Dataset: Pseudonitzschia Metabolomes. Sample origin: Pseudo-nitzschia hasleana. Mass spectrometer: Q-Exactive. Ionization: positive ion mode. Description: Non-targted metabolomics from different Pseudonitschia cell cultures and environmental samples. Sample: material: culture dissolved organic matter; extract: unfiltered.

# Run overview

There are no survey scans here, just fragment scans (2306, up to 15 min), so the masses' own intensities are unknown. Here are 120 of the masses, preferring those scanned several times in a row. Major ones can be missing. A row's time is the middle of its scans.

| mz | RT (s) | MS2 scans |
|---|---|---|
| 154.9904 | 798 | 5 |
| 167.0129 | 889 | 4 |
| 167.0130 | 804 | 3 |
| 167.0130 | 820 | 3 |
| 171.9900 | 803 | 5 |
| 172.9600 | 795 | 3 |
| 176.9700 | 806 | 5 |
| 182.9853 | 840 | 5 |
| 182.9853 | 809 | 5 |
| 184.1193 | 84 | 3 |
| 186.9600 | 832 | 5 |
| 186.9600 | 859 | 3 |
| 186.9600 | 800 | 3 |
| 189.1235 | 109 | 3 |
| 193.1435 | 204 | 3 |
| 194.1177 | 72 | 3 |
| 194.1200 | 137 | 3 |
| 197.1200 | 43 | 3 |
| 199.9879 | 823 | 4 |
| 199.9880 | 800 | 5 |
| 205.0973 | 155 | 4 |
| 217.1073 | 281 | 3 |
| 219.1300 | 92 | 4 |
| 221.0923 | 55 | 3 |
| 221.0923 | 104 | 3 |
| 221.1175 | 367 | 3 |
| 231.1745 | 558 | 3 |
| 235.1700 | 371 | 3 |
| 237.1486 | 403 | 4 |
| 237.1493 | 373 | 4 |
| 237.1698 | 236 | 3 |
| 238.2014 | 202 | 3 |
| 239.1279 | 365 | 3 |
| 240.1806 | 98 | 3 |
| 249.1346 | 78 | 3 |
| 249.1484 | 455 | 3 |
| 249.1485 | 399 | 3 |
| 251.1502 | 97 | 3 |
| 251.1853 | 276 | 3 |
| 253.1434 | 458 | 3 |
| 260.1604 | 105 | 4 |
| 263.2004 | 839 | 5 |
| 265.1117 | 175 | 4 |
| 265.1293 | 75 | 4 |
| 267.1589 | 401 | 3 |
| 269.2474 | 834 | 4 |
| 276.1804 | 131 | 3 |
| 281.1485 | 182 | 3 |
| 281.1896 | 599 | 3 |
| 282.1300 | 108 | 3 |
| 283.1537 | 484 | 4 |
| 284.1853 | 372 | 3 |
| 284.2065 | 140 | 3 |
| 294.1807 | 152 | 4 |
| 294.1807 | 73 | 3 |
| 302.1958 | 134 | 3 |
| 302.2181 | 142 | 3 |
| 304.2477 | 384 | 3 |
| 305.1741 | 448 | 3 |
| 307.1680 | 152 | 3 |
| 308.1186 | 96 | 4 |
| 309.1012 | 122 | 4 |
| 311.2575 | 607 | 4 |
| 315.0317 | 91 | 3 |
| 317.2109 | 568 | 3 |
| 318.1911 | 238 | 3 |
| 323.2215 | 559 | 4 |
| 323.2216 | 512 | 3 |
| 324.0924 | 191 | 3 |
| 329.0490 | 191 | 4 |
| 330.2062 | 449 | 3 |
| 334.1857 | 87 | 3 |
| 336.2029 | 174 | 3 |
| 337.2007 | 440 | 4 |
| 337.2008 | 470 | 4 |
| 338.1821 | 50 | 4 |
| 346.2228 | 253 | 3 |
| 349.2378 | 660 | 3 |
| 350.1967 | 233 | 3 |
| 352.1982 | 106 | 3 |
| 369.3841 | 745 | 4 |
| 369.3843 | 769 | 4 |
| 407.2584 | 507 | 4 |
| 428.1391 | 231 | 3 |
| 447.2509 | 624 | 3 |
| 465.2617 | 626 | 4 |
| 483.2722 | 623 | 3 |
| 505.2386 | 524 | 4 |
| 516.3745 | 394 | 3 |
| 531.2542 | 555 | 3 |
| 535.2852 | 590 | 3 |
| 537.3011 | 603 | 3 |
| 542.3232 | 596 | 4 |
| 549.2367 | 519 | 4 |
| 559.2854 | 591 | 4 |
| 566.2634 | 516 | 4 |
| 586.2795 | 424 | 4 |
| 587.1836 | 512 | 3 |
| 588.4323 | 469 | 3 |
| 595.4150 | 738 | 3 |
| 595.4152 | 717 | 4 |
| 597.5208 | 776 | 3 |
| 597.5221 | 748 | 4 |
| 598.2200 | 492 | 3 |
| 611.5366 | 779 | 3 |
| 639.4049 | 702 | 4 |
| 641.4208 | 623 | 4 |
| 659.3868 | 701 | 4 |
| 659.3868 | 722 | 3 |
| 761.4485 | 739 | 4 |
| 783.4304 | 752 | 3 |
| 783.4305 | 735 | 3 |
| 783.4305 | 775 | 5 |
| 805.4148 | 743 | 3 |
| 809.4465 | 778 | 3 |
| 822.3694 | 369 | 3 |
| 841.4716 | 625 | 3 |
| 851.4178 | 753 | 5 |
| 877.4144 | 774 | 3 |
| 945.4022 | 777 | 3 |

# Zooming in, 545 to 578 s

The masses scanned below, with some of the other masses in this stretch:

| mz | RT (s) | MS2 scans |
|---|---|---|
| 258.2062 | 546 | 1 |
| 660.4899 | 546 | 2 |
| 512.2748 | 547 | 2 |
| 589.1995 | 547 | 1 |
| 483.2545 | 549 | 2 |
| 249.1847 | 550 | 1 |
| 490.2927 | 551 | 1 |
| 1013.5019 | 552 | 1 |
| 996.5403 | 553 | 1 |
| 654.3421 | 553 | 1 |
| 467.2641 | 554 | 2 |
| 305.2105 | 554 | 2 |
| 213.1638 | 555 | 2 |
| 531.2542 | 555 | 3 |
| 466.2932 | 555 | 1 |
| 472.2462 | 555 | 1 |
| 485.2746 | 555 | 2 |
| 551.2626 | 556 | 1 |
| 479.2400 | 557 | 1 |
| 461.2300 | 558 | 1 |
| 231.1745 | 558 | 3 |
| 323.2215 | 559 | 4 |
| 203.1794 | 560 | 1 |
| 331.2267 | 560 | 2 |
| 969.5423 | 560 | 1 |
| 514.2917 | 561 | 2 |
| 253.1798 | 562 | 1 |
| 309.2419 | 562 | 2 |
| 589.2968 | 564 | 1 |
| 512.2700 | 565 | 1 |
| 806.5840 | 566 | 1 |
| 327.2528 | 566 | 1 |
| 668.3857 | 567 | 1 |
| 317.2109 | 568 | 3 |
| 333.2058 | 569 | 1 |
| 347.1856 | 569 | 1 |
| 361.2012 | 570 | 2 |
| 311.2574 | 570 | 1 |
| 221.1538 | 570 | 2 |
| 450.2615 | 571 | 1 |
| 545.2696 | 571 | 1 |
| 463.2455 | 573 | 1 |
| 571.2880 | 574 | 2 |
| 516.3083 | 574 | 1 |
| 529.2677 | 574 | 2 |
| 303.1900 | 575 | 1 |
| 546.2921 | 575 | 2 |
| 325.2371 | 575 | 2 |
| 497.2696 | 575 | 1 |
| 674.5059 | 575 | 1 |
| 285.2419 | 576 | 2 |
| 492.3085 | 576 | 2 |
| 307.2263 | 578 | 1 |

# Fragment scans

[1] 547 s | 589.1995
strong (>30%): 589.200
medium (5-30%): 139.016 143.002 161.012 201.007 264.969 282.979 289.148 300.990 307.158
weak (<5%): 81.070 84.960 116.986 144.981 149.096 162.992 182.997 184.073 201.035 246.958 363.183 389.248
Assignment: Small ions: 149.096 C10H13O+, 81.070 C6H9+. No formula scored well. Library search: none.

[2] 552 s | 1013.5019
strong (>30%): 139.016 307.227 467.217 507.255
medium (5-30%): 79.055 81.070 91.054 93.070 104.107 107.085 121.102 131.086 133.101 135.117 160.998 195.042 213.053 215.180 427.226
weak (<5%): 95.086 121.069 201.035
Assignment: Small ions: 135.117 C10H15+, 133.101 C10H13+, 131.086 C10H11+, 121.102 C9H13+, 107.085 C8H11+, 104.107 C5H14NO+, 93.070 C7H9+, 91.054 C7H7+, 81.070 C6H9+, 79.055 C6H7+. No formula scored well. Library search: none.

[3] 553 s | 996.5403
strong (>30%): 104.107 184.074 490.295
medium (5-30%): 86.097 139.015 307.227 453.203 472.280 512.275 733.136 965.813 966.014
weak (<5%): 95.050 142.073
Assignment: Small ions: 104.107 C5H14NO+, 86.097 C5H12N+. Possible markers: 104.107 (choline). No formula scored well. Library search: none.

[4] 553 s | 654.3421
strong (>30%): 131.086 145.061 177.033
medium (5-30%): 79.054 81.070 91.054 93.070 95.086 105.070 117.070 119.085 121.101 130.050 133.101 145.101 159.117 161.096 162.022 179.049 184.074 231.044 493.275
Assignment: Small ions: 159.117 C12H15+, 145.101 C11H13+, 145.061 C5H9N2O3+, 133.101 C10H13+, 131.086 C10H11+, 130.050 C5H8NO3+, 121.101 C9H13+, 119.085 C9H11+, 117.070 C9H9+, 105.070 C8H9+, 95.086 C7H11+, 93.070 C7H9+, 91.054 C7H7+, 81.070 C6H9+, 79.054 C6H7+. Possible markers: 91.054 (benzyl or tropylium). No formula scored well. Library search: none.

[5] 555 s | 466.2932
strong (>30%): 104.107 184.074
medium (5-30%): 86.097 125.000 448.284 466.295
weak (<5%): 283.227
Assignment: Level 3: LPC 14:1 | C22H44NO7P | [M+H]+.
Annotated peaks:
- m/z 466.295 C22H45NO7P+ (precursor)
- m/z 448.284 C22H43NO6P+ loss of H2O
- m/z 184.074 C5H15NO4P+
- m/z 125.000 C2H6O4P+
- m/z 104.107 C5H14NO+
- m/z 86.097 C5H12N+

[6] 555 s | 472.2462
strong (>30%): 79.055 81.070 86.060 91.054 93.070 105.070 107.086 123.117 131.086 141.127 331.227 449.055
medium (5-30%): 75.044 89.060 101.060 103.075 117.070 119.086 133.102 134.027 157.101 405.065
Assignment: [M+H]+ of LPE 18:5, C23H38NO7P (rule-based lipid annotation). Double-bond position and branching are not determined.
Annotated peaks:
- m/z 331.227 C21H31O3+
- m/z 157.101 C12H13+
- m/z 141.127 C9H17O+
- m/z 133.102 C10H13+
- m/z 131.086 C10H11+
- m/z 123.117 C9H15+
- m/z 119.086 C9H11+
- m/z 117.070 C9H9+
- m/z 107.086 C8H11+
- m/z 105.070 C8H9+
- m/z 103.075 C5H11O2+
- m/z 101.060 C5H9O2+
- m/z 93.070 C7H9+
- m/z 91.054 C7H7+
- m/z 89.060 C4H9O2+
- m/z 86.060 C4H8NO+
- m/z 81.070 C6H9+
- m/z 79.055 C6H7+
- m/z 75.044 C3H7O2+

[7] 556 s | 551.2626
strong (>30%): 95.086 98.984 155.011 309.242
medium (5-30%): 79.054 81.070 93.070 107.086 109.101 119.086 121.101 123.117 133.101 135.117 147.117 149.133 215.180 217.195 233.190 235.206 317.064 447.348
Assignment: Small ions: 149.133 C11H17+, 147.117 C11H15+, 135.117 C10H15+, 133.101 C10H13+, 123.117 C9H15+, 121.101 C9H13+, 119.086 C9H11+, 109.101 C8H13+, 107.086 C8H11+, 95.086 C7H11+, 93.070 C7H9+, 81.070 C6H9+, 79.054 C6H7+. Ranked ion formulas (unconfirmed): C25H44O11P+, score 0.14. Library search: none.

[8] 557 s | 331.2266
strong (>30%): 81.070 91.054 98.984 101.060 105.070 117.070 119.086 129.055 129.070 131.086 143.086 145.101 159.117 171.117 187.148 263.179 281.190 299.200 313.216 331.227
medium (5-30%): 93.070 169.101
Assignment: Ion formula C21H31O3+; adduct and structure open.
Annotated peaks:
- m/z 331.227 C21H31O3+ (precursor)
- m/z 313.216 C21H29O2+ loss of H2O
- m/z 299.200 C20H27O2+ loss of CH4O
- m/z 281.190 C20H25O+
- m/z 263.179 C20H23+
- m/z 187.148 C14H19+
- m/z 171.117 C13H15+
- m/z 169.101 C13H13+
- m/z 159.117 C12H15+
- m/z 145.101 C11H13+
- m/z 143.086 C11H11+
- m/z 131.086 C10H11+
- m/z 129.070 C10H9+
- m/z 129.055 C6H9O3+
- m/z 119.086 C9H11+
- m/z 117.070 C9H9+
- m/z 105.070 C8H9+
- m/z 101.060 C5H9O2+
- m/z 93.070 C7H9+
- m/z 91.054 C7H7+
- m/z 81.070 C6H9+

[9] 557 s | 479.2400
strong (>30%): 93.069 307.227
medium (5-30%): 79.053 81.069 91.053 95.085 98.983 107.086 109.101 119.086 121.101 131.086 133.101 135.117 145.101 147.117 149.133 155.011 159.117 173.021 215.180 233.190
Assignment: Probably LPG 16:3, C22H39O9P, as [M+H]+.
Annotated peaks:
- m/z 307.227 C19H31O3+
- m/z 233.190 C16H25O+
- m/z 215.180 C16H23+
- m/z 173.021 C3H10O6P+
- m/z 159.117 C12H15+
- m/z 155.011 C3H8O5P+
- m/z 149.133 C11H17+
- m/z 147.117 C11H15+
- m/z 145.101 C11H13+
- m/z 135.117 C10H15+
- m/z 133.101 C10H13+
- m/z 131.086 C10H11+
- m/z 121.101 C9H13+
- m/z 119.086 C9H11+
- m/z 109.101 C8H13+
- m/z 107.086 C8H11+
- m/z 81.069 C6H9+
- m/z 79.053 C6H7+

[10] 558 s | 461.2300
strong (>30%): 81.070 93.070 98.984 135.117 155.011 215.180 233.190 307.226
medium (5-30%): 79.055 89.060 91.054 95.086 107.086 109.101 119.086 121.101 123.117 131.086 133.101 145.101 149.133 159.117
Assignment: Comes out with scan 9, and the two masses fit one molecule, C22H39O9P, as [M+H]+ there and [M+H-H2O]+ here. Tentatively the lipid LPG 16:3 (C22H39O9P, [M+H-H2O]+). This ion alone may not settle the call.
Annotated peaks:
- m/z 307.226 C19H31O3+
- m/z 233.190 C16H25O+
- m/z 215.180 C16H23+
- m/z 159.117 C12H15+
- m/z 155.011 C3H8O5P+
- m/z 149.133 C11H17+
- m/z 145.101 C11H13+
- m/z 135.117 C10H15+
- m/z 133.101 C10H13+
- m/z 131.086 C10H11+
- m/z 123.117 C9H15+
- m/z 121.101 C9H13+
- m/z 119.086 C9H11+
- m/z 109.101 C8H13+
- m/z 107.086 C8H11+
- m/z 98.984 H4O4P+
- m/z 95.086 C7H11+
- m/z 93.070 C7H9+
- m/z 91.054 C7H7+
- m/z 89.060 C4H9O2+
- m/z 81.070 C6H9+
- m/z 79.055 C6H7+

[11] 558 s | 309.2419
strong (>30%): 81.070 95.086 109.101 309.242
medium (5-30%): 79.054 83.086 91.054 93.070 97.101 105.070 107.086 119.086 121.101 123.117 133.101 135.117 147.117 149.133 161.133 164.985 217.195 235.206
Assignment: Tentatively the lipid MG 16:2 (C19H34O4, [M+H-H2O]+).
Annotated peaks:
- m/z 309.242 C19H33O3+ (precursor)
- m/z 235.206 C16H27O+ loss of C3H6O2
- m/z 217.195 C16H25+ loss of C3H8O3
- m/z 161.133 C12H17+
- m/z 149.133 C11H17+
- m/z 147.117 C11H15+
- m/z 135.117 C10H15+
- m/z 133.101 C10H13+
- m/z 123.117 C9H15+
- m/z 121.101 C9H13+
- m/z 119.086 C9H11+
- m/z 109.101 C8H13+
- m/z 107.086 C8H11+
- m/z 105.070 C8H9+
- m/z 97.101 C7H13+
- m/z 95.086 C7H11+
- m/z 93.070 C7H9+
- m/z 91.054 C7H7+
- m/z 83.086 C6H11+
- m/z 81.070 C6H9+
- m/z 79.054 C6H7+

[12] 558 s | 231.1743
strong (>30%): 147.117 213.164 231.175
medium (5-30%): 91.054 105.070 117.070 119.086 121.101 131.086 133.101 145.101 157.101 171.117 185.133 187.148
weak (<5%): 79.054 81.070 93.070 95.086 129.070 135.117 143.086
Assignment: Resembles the [M+H-2H2O]+ spectrum of 5-hydroxyculmorin (CC1(C)C(O)CCC2(C)C3C(O)CC2(C)C(O)C31, m/z 219.1743); the precursor differs by +C. That gives C16H23O+. The scaffold is a hypothesis.
Annotated peaks:
- m/z 231.175 C16H23O+ (precursor)
- m/z 213.164 C16H21+ loss of H2O
- m/z 187.148 C14H19+ loss of C2H4O
- m/z 185.133 C14H17+ loss of C2H6O
- m/z 171.117 C13H15+ loss of C3H8O
- m/z 157.101 C12H13+ loss of C4H10O
- m/z 147.117 C11H15+ loss of C5H8O
- m/z 145.101 C11H13+ loss of C5H10O
- m/z 143.086 C11H11+ loss of C5H12O
- m/z 135.117 C10H15+ loss of C6H8O
- m/z 133.101 C10H13+ loss of C6H10O
- m/z 131.086 C10H11+
- m/z 129.070 C10H9+
- m/z 121.101 C9H13+
- m/z 119.086 C9H11+
- m/z 117.070 C9H9+
- m/z 105.070 C8H9+
- m/z 95.086 C7H11+
- m/z 93.070 C7H9+
- m/z 91.054 C7H7+
- m/z 81.070 C6H9+
- m/z 79.054 C6H7+

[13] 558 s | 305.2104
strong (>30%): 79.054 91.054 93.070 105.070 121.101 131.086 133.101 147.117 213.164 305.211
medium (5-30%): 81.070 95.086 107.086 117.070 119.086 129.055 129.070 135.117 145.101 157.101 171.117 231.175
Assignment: Ion formula C19H29O3+; adduct and structure open.
Annotated peaks:
- m/z 305.211 C19H29O3+ (precursor)
- m/z 231.175 C16H23O+ loss of C3H6O2
- m/z 213.164 C16H21+ loss of C3H8O3
- m/z 171.117 C13H15+
- m/z 157.101 C12H13+
- m/z 147.117 C11H15+
- m/z 145.101 C11H13+
- m/z 135.117 C10H15+
- m/z 133.101 C10H13+
- m/z 131.086 C10H11+
- m/z 129.070 C10H9+
- m/z 129.055 C6H9O3+
- m/z 121.101 C9H13+
- m/z 119.086 C9H11+
- m/z 117.070 C9H9+
- m/z 107.086 C8H11+
- m/z 105.070 C8H9+
- m/z 95.086 C7H11+
- m/z 93.070 C7H9+
- m/z 91.054 C7H7+
- m/z 81.070 C6H9+
- m/z 79.054 C6H7+

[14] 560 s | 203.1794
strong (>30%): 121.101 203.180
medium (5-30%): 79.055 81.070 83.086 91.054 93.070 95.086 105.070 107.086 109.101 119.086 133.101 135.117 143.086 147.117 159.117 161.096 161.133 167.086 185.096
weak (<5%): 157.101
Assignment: Ion formula C15H23+; adduct and structure open.
Annotated peaks:
- m/z 203.180 C15H23+ (precursor)
- m/z 161.133 C12H17+ loss of C3H6
- m/z 159.117 C12H15+ loss of C3H8
- m/z 147.117 C11H15+ loss of C4H8
- m/z 135.117 C10H15+ loss of C5H8
- m/z 133.101 C10H13+ loss of C5H10
- m/z 121.101 C9H13+ loss of C6H10
- m/z 119.086 C9H11+ loss of C6H12
- m/z 109.101 C8H13+ loss of C7H10
- m/z 107.086 C8H11+ loss of C7H12
- m/z 105.070 C8H9+ loss of C7H14
- m/z 95.086 C7H11+
- m/z 93.070 C7H9+
- m/z 91.054 C7H7+
- m/z 83.086 C6H11+
- m/z 81.070 C6H9+
- m/z 79.055 C6H7+

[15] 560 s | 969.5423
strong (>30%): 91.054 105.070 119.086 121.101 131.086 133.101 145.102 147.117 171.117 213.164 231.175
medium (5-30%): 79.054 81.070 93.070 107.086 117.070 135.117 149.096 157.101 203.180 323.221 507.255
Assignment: Ion formula C50H81O18+; adduct and structure open.
Annotated peaks:
- m/z 507.255 C34H35O4+
- m/z 323.221 C19H31O4+
- m/z 231.175 C16H23O+
- m/z 213.164 C16H21+
- m/z 203.180 C15H23+
- m/z 171.117 C13H15+
- m/z 157.101 C12H13+
- m/z 149.096 C10H13O+
- m/z 147.117 C11H15+
- m/z 145.102 C11H13+
- m/z 135.117 C10H15+
- m/z 133.101 C10H13+
- m/z 131.086 C10H11+
- m/z 121.101 C9H13+
- m/z 119.086 C9H11+
- m/z 117.070 C9H9+
- m/z 107.086 C8H11+
- m/z 105.070 C8H9+
- m/z 93.070 C7H9+
- m/z 91.054 C7H7+
- m/z 81.070 C6H9+
- m/z 79.054 C6H7+

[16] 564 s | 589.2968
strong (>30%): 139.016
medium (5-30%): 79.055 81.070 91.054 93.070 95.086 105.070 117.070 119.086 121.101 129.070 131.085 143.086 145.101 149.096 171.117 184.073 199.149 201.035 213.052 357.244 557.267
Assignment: Small ions: 171.117 C13H15+, 149.096 C10H13O+, 145.101 C11H13+, 143.086 C11H11+, 131.085 C10H11+, 129.070 C10H9+, 121.101 C9H13+, 119.086 C9H11+, 117.070 C9H9+, 105.070 C8H9+, 95.086 C7H11+, 93.070 C7H9+, 91.054 C7H7+, 81.070 C6H9+, 79.055 C6H7+. No formula scored well. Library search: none.

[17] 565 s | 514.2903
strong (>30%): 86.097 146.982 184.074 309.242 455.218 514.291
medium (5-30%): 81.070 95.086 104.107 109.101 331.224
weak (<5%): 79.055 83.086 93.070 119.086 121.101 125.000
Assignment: Lipid LPC 16:2 (C24H46NO7P, [M+Na]+); chains and positions are not fixed.
Annotated peaks:
- m/z 514.291 C24H46NNaO7P+ (precursor)
- m/z 455.218 C21H37NaO7P+ loss of C3H9N
- m/z 331.224 C19H32NaO3+
- m/z 309.242 C19H33O3+
- m/z 146.982 C2H5NaO4P+
- m/z 109.101 C8H13+
- m/z 104.107 C5H14NO+
- m/z 95.086 C7H11+
- m/z 86.097 C5H12N+
- m/z 81.070 C6H9+

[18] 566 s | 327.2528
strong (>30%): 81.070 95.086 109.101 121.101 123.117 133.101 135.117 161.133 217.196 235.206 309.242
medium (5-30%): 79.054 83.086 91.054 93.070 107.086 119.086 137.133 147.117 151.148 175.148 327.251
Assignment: Comes out with scan 11, and together they fit one molecule, C19H34O4, as [M+H-H2O]+ there and [M+H]+ here. Tentatively the lipid MG 16:2 (C19H34O4, [M+H]+).
Annotated peaks:
- m/z 327.251 C19H35O4+ (precursor)
- m/z 309.242 C19H33O3+ loss of H2O
- m/z 235.206 C16H27O+ loss of C3H8O3
- m/z 217.196 C16H25+
- m/z 175.148 C13H19+
- m/z 161.133 C12H17+
- m/z 151.148 C11H19+
- m/z 147.117 C11H15+
- m/z 137.133 C10H17+
- m/z 135.117 C10H15+
- m/z 133.101 C10H13+
- m/z 123.117 C9H15+
- m/z 121.101 C9H13+
- m/z 119.086 C9H11+
- m/z 109.101 C8H13+
- m/z 107.086 C8H11+
- m/z 95.086 C7H11+
- m/z 93.070 C7H9+
- m/z 91.054 C7H7+
- m/z 83.086 C6H11+
- m/z 81.070 C6H9+
- m/z 79.054 C6H7+

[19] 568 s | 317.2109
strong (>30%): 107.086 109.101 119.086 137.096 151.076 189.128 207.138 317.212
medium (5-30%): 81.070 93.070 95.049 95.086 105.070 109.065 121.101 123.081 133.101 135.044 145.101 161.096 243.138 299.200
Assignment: C20H29O3+; most likely C20H28O3 as [M+H]+. No structure assigned.
Annotated peaks:
- m/z 317.212 C20H29O3+ (precursor)
- m/z 299.200 C20H27O2+ loss of H2O
- m/z 243.138 C16H19O2+ loss of C4H10O
- m/z 207.138 C13H19O2+
- m/z 189.128 C13H17O+
- m/z 161.096 C11H13O+
- m/z 151.076 C9H11O2+
- m/z 145.101 C11H13+
- m/z 137.096 C9H13O+
- m/z 135.044 C8H7O2+
- m/z 133.101 C10H13+
- m/z 123.081 C8H11O+
- m/z 121.101 C9H13+
- m/z 119.086 C9H11+
- m/z 109.101 C8H13+
- m/z 109.065 C7H9O+
- m/z 107.086 C8H11+
- m/z 105.070 C8H9+
- m/z 95.086 C7H11+
- m/z 95.049 C6H7O+
- m/z 93.070 C7H9+
- m/z 81.070 C6H9+
Ranked candidates for C20H28O3 [M+H]+:
- hydroxyretinoate, CC(C=CC1=C(C)C(O)CCC1(C)C)=CC=CC(C)=CC(=O)O: 0.16
- CC(C=CC1=C(C)C(=O)C(O)CC1(C)C)=CC=CC(C)=CCO: 0.07
- CC(C=CC=C(C)C=CC(=O)C1(C)CC(O)CC1(C)C)=CC=O: 0.05
- CC(C=CC=C(C)C=CC12OC1(C)CC(O)CC2(C)C)=CC=O (in silico): 0.03
- not listed: 0.69

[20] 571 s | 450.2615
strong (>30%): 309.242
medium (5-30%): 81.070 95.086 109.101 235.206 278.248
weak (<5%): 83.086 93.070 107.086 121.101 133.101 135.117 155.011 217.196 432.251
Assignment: LPE 16:2, C21H40NO7P, [M+H]+; lysophosphatidylethanolamine by its class-specific fragments.
Annotated peaks:
- m/z 309.242 C19H33O3+
- m/z 278.248 C18H32NO+
- m/z 235.206 C16H27O+
- m/z 217.196 C16H25+
- m/z 155.011 C3H8O5P+
- m/z 109.101 C8H13+
- m/z 95.086 C7H11+
- m/z 93.070 C7H9+
- m/z 81.070 C6H9+

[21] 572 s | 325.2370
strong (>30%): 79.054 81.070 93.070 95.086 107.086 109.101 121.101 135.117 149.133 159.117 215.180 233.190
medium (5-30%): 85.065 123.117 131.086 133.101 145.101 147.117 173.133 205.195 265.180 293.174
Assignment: Ion formula C19H33O4+; adduct and structure open.
Annotated peaks:
- m/z 265.180 C16H25O3+ loss of C3H8O
- m/z 233.190 C16H25O+ loss of C3H8O3
- m/z 215.180 C16H23+
- m/z 205.195 C15H25+
- m/z 173.133 C13H17+
- m/z 159.117 C12H15+
- m/z 149.133 C11H17+
- m/z 147.117 C11H15+
- m/z 145.101 C11H13+
- m/z 135.117 C10H15+
- m/z 133.101 C10H13+
- m/z 131.086 C10H11+
- m/z 123.117 C9H15+
- m/z 121.101 C9H13+
- m/z 109.101 C8H13+
- m/z 107.086 C8H11+
- m/z 95.086 C7H11+
- m/z 93.070 C7H9+
- m/z 85.065 C5H9O+
- m/z 81.070 C6H9+
- m/z 79.054 C6H7+

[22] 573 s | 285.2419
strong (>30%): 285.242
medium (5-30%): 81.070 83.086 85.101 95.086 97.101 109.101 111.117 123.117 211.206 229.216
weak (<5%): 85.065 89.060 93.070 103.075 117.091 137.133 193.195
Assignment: Ion formula C17H33O3+; adduct and structure open.
Annotated peaks:
- m/z 285.242 C17H33O3+ (precursor)
- m/z 229.216 C14H29O2+ loss of C3H4O
- m/z 211.206 C14H27O+ loss of C3H6O2
- m/z 137.133 C10H17+
- m/z 123.117 C9H15+
- m/z 117.091 C6H13O2+
- m/z 111.117 C8H15+
- m/z 109.101 C8H13+
- m/z 103.075 C5H11O2+
- m/z 97.101 C7H13+
- m/z 95.086 C7H11+
- m/z 85.101 C6H13+
- m/z 83.086 C6H11+
- m/z 81.070 C6H9+

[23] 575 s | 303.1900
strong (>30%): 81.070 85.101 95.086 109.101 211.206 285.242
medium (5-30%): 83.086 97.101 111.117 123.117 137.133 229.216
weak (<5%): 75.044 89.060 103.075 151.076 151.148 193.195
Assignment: Small ions: 137.133 C10H17+, 123.117 C9H15+, 111.117 C8H15+, 109.101 C8H13+, 97.101 C7H13+, 95.086 C7H11+, 85.101 C6H13+, 83.086 C6H11+, 81.070 C6H9+. No formula scored well. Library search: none.

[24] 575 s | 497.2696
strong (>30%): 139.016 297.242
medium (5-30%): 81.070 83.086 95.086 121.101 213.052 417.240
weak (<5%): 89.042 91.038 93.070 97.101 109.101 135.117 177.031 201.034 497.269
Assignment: Small ions: 121.101 C9H13+, 95.086 C7H11+, 83.086 C6H11+, 81.070 C6H9+. Ranked ion formulas (unconfirmed): C28H42NaO4S+, score 0.08. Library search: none.

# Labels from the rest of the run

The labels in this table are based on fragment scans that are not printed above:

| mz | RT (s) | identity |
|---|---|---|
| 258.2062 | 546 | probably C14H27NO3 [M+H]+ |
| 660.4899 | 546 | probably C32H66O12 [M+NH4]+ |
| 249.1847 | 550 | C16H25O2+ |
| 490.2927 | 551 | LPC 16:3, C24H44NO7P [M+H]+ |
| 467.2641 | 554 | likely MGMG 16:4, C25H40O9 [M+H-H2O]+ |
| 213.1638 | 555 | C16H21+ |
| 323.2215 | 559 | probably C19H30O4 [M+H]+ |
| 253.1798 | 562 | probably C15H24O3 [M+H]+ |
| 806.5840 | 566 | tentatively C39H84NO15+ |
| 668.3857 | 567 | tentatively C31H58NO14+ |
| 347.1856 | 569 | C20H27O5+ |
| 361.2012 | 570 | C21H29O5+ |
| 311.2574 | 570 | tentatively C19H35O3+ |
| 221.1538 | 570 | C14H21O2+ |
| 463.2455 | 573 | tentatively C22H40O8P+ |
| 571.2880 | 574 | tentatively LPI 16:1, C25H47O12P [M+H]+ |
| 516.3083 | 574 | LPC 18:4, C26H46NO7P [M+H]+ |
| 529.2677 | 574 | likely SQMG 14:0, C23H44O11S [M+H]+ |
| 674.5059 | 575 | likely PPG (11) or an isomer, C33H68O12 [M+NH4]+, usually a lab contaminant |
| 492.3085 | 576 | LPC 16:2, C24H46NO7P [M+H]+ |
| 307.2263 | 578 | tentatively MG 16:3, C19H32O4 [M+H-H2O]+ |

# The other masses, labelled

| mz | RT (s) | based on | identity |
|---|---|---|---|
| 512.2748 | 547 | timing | probably [M+Na]+ of the molecule that gives 490.2927 (LPC 16:3) |
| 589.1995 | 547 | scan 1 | unknown |
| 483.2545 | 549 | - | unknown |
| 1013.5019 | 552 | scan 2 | unknown |
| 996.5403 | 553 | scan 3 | unknown |
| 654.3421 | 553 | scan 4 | unknown |
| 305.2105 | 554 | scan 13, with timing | probably [M+H-H2O]+ of the molecule that gives 323.2215 (C19H30O4) |
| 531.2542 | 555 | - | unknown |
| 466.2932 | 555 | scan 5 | LPC 14:1, C22H44NO7P [M+H]+ |
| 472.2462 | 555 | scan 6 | LPE 18:5, C23H38NO7P [M+H]+ |
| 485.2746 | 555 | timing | probably [M+H]+ of the molecule that gives 467.2641 (likely MGMG 16:4) |
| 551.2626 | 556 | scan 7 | unknown |
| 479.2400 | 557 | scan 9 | likely LPG 16:3, C22H39O9P [M+H]+ |
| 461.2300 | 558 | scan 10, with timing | probably [M+H-H2O]+ of the molecule that gives 479.2400 (likely LPG 16:3) |
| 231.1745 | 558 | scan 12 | C16H23O+ |
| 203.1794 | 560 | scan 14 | C15H23+ |
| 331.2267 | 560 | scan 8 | C21H31O3+ |
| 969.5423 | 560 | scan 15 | C50H81O18+ |
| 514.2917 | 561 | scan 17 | LPC 16:2, C24H46NO7P [M+Na]+ |
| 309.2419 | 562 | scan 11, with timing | probably [M+H-H2O]+ of the molecule that gives 327.2528 (tentatively MG 16:2) |
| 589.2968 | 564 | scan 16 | unknown |
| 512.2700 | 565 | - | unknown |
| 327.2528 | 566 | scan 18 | tentatively MG 16:2, C19H34O4 [M+H]+ |
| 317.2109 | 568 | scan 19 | probably C20H28O3 [M+H]+ |
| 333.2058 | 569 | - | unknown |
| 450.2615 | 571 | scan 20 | LPE 16:2, C21H40NO7P [M+H]+ |
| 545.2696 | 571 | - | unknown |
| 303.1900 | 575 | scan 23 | unknown |
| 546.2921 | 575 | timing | probably [M+NH4]+ of the molecule that gives 529.2677 (likely SQMG 14:0) |
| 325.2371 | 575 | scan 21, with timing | probably [M+H]+ of the molecule that gives 307.2263 (tentatively MG 16:3) |
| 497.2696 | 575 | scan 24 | unknown |
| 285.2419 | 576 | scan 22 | C17H33O3+ |

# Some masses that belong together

- At 551 s, 2 masses probably come from one molecule, LPC 16:3 (C24H44NO7P): 490.2927 [M+H]+ and 512.2748 [M+Na]+.
- At 554 s, 2 masses probably come from one molecule, likely MGMG 16:4 (C25H40O9): 467.2641 [M+H-H2O]+ and 485.2746 [M+H]+.
- At 557 s, 2 masses probably come from one molecule, likely LPG 16:3 (C22H39O9P): 479.2400 [M+H]+ and 461.2300 [M+H-H2O]+.
- At 559 s, 2 masses probably come from one molecule, C19H30O4: 323.2215 [M+H]+ and 305.2105 [M+H-H2O]+.
- At 566 s, 2 masses probably come from one molecule, tentatively MG 16:2 (C19H34O4): 327.2528 [M+H]+ and 309.2419 [M+H-H2O]+.
- At 574 s, 2 masses probably come from one molecule, likely SQMG 14:0 (C23H44O11S): 529.2677 [M+H]+ and 546.2921 [M+NH4]+.
- At 578 s, 2 masses probably come from one molecule, tentatively MG 16:3 (C19H32O4): 307.2263 [M+H-H2O]+ and 325.2371 [M+H]+.